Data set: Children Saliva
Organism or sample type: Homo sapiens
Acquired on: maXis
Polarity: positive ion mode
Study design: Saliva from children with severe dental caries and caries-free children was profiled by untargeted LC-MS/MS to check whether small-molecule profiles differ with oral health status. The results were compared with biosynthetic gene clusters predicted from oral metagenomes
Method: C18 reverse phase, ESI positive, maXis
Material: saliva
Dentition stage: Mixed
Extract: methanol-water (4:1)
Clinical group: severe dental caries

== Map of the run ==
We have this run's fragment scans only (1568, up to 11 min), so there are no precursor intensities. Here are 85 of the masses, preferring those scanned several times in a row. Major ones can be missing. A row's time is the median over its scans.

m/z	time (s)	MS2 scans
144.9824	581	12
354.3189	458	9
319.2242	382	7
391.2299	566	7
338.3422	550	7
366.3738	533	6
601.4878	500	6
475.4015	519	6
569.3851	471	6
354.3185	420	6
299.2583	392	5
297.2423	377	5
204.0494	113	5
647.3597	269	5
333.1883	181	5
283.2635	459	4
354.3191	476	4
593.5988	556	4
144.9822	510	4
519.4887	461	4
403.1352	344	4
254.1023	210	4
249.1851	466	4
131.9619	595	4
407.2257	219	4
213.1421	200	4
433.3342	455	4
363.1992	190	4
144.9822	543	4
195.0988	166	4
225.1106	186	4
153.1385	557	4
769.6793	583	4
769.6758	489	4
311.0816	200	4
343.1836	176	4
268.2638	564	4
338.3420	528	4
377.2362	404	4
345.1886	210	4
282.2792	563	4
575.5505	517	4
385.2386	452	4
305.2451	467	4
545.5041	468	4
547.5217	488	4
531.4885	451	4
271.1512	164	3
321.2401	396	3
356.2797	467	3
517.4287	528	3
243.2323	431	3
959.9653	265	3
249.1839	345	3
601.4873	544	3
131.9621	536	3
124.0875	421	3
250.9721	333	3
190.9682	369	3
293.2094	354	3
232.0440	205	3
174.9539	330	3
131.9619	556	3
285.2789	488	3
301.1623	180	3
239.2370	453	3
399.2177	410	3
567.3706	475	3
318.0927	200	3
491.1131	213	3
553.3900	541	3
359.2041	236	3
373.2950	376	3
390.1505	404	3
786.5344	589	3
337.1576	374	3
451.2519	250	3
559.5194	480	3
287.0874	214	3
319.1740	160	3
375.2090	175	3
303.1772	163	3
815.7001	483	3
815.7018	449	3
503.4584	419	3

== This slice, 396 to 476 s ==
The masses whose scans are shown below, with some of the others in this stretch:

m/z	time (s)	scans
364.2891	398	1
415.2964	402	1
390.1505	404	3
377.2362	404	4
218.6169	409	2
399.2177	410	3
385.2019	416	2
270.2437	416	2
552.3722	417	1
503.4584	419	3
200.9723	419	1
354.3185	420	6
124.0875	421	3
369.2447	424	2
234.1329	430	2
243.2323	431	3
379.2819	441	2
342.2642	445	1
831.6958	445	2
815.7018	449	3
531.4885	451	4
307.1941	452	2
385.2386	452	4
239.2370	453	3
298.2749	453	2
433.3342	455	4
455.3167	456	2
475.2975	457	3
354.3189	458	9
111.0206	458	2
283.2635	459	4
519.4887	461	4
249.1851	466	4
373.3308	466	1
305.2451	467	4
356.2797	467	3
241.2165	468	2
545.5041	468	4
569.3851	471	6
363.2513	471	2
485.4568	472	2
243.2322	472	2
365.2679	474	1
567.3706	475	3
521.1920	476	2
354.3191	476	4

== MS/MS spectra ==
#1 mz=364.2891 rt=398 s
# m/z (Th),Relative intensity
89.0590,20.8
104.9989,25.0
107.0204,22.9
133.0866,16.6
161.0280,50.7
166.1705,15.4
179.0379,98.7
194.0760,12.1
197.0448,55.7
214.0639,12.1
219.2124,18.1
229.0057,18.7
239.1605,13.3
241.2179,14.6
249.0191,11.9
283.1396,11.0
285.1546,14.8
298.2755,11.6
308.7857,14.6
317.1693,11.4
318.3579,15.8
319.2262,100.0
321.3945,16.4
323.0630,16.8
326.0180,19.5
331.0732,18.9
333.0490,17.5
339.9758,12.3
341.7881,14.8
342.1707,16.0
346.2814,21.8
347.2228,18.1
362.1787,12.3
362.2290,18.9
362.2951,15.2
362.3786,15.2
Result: By mass alone: 133.0866 C6H13O3+, 89.0590 C4H9O2+. Formula: undetermined. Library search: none.

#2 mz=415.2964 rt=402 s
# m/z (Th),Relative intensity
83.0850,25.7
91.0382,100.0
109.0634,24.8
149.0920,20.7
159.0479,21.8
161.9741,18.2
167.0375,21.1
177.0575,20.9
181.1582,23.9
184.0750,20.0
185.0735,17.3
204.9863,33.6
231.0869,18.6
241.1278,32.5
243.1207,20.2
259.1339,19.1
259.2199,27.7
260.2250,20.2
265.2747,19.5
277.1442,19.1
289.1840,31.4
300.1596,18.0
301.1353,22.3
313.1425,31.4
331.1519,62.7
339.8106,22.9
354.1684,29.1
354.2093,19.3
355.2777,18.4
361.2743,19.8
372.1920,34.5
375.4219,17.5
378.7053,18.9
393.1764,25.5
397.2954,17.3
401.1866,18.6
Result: By mass alone: 91.0382 C3H7O3+, 83.0850 C6H11+. Formula: undetermined. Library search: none.

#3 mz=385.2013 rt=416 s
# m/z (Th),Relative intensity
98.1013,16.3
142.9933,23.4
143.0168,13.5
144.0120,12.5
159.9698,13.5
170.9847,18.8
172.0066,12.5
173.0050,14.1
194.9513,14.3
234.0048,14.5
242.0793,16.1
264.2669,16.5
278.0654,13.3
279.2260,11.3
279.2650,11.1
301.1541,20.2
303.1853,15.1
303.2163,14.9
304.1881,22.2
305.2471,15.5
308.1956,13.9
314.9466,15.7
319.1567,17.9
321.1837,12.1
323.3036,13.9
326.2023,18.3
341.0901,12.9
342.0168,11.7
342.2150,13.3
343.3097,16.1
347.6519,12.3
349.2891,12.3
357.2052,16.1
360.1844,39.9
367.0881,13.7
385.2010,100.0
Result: Precursor loses CO to 357.2052, CH2O2 + H2O to 321.1837. Formula: undetermined. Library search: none.

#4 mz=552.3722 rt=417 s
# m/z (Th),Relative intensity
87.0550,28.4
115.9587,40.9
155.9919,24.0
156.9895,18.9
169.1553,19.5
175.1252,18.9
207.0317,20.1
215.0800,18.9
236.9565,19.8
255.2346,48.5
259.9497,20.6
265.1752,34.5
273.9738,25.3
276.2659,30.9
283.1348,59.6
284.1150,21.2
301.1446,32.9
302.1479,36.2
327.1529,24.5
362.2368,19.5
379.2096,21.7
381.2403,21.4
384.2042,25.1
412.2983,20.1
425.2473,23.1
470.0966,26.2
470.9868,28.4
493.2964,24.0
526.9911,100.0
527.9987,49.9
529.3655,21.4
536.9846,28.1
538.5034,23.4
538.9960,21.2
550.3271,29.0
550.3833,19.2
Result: Precursor loses C3H9N to 493.2964. By mass alone: 87.0550 C3H7N2O+. Formula: undetermined. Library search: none.

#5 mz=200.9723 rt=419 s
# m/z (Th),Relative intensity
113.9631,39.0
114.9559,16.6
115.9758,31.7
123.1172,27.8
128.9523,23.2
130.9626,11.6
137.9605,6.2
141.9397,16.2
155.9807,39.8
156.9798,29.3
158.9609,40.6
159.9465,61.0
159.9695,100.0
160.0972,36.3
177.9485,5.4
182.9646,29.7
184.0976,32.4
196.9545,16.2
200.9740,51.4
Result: Precursor loses C2H2O to 158.9609. Formula: undetermined. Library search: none.

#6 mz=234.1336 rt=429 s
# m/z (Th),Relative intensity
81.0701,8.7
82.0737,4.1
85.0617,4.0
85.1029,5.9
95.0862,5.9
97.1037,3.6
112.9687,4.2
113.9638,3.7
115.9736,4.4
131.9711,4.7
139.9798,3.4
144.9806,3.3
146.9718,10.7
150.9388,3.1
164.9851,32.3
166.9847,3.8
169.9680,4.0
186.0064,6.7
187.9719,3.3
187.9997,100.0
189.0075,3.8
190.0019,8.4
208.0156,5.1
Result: By mass alone: 95.0862 C7H11+, 81.0701 C6H9+. Formula: undetermined. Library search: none.

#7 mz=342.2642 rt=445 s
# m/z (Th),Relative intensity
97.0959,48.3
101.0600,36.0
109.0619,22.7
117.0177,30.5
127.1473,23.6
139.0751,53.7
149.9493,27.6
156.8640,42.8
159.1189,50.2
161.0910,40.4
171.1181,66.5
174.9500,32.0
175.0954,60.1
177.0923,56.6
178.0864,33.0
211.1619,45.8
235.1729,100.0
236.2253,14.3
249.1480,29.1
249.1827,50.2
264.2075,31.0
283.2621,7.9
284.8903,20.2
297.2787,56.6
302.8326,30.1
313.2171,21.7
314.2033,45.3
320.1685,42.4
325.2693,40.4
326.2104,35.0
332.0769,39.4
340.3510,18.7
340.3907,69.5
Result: Ion formula probably C19H36NO4+. Much of the strong signal is not assigned to this ion.

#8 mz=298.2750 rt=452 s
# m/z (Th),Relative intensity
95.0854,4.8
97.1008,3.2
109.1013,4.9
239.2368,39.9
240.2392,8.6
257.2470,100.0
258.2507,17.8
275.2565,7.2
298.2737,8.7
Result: Composition C18H36NO2+; not identified further. Estimated probability 0.95.
Peak assignments:
298.2737 C18H36NO2+ precursor
257.2470 C16H33O2+ (loss of C2H3N)
239.2368 C16H31O+ (loss of C2H5NO)
109.1013 C8H13+ (loss of C10H23NO2)
95.0854 C7H11+

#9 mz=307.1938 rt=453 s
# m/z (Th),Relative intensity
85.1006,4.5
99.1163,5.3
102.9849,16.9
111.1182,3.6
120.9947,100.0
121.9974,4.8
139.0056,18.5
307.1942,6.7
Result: Likely formula C15H30O4S ([M+H]+, ion C15H31O4S+). Estimated probability 0.96. Likely class: Sulfonyls.
Peak assignments:
307.1942 C15H31O4S+ precursor
139.0056 C3H7O4S+ (loss of C12H24)
120.9947 C3H5O3S+ (loss of C12H26O)
102.9849 C3H3O2S+
99.1163 C7H15+
85.1006 C6H13+

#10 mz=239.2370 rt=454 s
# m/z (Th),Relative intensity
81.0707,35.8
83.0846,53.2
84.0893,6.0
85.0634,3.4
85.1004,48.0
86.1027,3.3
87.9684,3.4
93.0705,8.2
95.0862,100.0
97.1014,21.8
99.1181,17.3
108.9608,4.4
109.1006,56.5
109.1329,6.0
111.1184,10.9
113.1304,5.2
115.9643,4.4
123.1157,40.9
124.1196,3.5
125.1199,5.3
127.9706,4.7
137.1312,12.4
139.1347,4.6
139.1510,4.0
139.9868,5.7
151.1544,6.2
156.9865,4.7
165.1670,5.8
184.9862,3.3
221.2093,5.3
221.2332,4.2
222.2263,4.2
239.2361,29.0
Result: Composition C16H31O+; not identified further. Estimated probability 1.00. Likely class: Fatty Acyls.
Peak assignments:
239.2361 C16H31O+ precursor
123.1157 C9H15+ (loss of C7H16O)
109.1006 C8H13+ (loss of C8H18O)
97.1014 C7H13+ (loss of C9H18O)
95.0862 C7H11+ (loss of C9H20O)
93.0705 C7H9+
85.1004 C6H13+ (loss of C10H18O)
83.0846 C6H11+ (loss of C10H20O)
81.0707 C6H9+ (loss of C10H22O)

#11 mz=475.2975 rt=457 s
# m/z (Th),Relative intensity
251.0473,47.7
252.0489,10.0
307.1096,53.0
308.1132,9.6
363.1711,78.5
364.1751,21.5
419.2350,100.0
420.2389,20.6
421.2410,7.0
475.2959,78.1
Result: Likely formula C28H43O4P ([M+H]+, ion C28H44O4P+). Estimated probability 0.95. Likely class: Organic phosphoric acids and derivatives.
Peak assignments:
475.2959 C28H44O4P+ precursor
419.2350 C24H36O4P+ (loss of C4H8)
363.1711 C20H28O4P+ (loss of C8H16)
307.1096 C16H20O4P+ (loss of C12H24)
Chance of each structure for C28H43O4P [M+H]+:
bis(2,4-ditert-butylphenyl) hydrogen phosphate, CC(C)(C)c1ccc(OP(=O)(O)Oc2ccc(C(C)(C)C)cc2C(C)(C)C)c(C(C)(C)C)c1 (47%)
something else (53%)

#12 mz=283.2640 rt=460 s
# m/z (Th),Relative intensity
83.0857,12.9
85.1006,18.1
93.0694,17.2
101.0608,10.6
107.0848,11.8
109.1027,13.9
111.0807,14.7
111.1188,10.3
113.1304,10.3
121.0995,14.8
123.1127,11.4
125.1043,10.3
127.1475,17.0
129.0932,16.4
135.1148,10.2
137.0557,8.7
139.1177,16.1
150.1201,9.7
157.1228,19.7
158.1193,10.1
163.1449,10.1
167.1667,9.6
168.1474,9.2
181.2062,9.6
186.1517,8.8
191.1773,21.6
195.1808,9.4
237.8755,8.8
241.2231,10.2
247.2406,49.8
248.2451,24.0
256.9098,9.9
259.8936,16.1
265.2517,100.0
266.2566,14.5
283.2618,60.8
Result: Composition C18H35O2+; not identified further. Estimated probability 1.00.
Peak assignments:
283.2618 C18H35O2+ precursor
265.2517 C18H33O+ (loss of H2O)
247.2406 C18H31+ (loss of 2 H2O)
157.1228 C9H17O2+ (loss of C9H18)
127.1475 C9H19+ (loss of C9H16O2)
111.0807 C7H11O+ (loss of C11H24O)
107.0848 C8H11+
101.0608 C5H9O2+ (loss of C13H26)
93.0694 C7H9+
85.1006 C6H13+ (loss of C12H22O2)
83.0857 C6H11+

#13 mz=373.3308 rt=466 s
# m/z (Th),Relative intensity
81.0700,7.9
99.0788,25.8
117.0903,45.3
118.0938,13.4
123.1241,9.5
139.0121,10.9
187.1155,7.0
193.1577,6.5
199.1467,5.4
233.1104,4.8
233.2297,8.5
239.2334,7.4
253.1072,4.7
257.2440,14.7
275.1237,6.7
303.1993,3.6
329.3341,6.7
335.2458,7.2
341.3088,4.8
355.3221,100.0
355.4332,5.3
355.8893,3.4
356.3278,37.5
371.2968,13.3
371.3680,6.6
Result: Likely formula C22H44O4 ([M+H]+, ion C22H45O4+). Estimated probability 0.91.
Peak assignments:
355.3221 C22H43O3+ (loss of H2O)
193.1577 C13H21O+
117.0903 C6H13O2+
81.0700 C6H9+

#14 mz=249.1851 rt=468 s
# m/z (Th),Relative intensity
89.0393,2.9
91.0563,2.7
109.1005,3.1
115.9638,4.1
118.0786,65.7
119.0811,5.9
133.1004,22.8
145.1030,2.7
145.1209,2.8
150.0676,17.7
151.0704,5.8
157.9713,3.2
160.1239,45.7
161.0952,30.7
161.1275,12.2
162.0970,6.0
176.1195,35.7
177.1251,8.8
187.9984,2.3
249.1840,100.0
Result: Composition C16H25O2+; not identified further. Estimated probability 0.96.
Peak assignments:
249.1840 C16H25O2+ precursor
176.1195 C12H16O+•
161.0952 C11H13O+ (loss of C5H12O)
160.1239 C12H16+•
150.0676 C9H10O2+•
133.1004 C10H13+ (loss of C6H12O2)
118.0786 C9H10+•
109.1005 C8H13+ (loss of C8H12O2)
89.0393 C7H5+ (loss of C9H20O2)

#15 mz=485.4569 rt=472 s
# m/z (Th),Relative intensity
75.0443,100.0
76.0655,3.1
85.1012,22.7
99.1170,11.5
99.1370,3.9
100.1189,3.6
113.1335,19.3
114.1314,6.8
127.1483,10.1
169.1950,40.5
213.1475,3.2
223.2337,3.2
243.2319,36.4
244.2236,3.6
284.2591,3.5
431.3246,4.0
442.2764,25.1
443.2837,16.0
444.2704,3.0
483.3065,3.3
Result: Composition C30H61O4+; not identified further. Estimated probability 0.99.
Peak assignments:
243.2319 C15H31O2+
169.1950 C12H25+
127.1483 C9H19+
113.1335 C8H17+
99.1170 C7H15+
85.1012 C6H13+
75.0443 C3H7O2+
Chance of each structure for C15H30O2 [2M+H]+:
Dodecyl propionate, CCCCCCCCCCCCOC(=O)CC (23%)
2,5,7,7-tetramethyloctyl propanoate, CCC(=O)OCC(C)CCC(C)CC(C)(C)C (6%)
CCCCCC(CCCCC)COC(=O)CC (in silico) (3%)
2-butyloctyl propanoate, CCCCCCC(CCCC)COC(=O)CC (in silico) (3%)
something else (65%)

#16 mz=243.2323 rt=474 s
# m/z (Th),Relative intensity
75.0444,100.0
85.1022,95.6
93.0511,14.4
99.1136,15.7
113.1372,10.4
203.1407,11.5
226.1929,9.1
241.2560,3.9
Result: Composition C15H31O2+; not identified further. Estimated probability 1.00.
Peak assignments:
85.1022 C6H13+ (loss of C9H18O2)
75.0444 C3H7O2+ (loss of C12H24)
Chance of each structure for C15H30O2 [M+H]+:
Dodecyl propionate, CCCCCCCCCCCCOC(=O)CC (29%)
something else (71%)

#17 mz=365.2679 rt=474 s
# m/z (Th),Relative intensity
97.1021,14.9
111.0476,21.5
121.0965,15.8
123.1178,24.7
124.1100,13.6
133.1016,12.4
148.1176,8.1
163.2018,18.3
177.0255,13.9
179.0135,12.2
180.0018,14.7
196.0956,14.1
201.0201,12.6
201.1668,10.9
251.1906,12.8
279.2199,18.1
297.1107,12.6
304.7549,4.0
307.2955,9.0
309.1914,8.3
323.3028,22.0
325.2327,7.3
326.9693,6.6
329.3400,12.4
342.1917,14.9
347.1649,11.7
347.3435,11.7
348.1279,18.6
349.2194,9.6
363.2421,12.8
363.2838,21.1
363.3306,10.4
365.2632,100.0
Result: By mass alone: 133.1016 C10H13+, 123.1178 C9H15+, 121.0965 C4H13N2O2+, 97.1021 C7H13+. Formula: undetermined. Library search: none.

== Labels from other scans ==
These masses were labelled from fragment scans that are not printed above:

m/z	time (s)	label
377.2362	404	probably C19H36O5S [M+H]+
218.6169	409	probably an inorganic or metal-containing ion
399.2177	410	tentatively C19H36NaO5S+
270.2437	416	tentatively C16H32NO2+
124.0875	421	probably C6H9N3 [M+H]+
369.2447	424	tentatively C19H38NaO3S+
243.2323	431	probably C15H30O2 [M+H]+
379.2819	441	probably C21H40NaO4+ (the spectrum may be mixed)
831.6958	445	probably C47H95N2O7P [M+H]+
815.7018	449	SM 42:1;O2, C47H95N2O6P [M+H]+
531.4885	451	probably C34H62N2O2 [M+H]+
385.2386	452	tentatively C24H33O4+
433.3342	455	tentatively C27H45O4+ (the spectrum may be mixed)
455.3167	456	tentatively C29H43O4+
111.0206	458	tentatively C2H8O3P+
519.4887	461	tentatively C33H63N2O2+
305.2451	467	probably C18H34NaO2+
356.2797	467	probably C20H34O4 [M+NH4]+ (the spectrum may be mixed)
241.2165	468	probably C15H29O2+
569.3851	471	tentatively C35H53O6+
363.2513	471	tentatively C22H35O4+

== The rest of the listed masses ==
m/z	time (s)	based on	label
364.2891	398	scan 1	unknown
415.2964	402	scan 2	unknown
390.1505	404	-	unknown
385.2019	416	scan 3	unknown
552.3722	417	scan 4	unknown
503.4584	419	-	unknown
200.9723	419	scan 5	unknown
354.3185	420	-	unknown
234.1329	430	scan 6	unknown
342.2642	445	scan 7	tentatively C19H36NO4+ (the spectrum may be mixed)
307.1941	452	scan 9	probably C15H30O4S [M+H]+
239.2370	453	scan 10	C16H31O+
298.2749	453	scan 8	C18H36NO2+
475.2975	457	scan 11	probably C28H43O4P [M+H]+
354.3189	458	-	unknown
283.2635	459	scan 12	C18H35O2+
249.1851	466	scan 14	C16H25O2+
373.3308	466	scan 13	probably C22H44O4 [M+H]+
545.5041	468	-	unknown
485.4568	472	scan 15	C30H61O4+
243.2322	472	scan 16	C15H31O2+
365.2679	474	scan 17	unknown
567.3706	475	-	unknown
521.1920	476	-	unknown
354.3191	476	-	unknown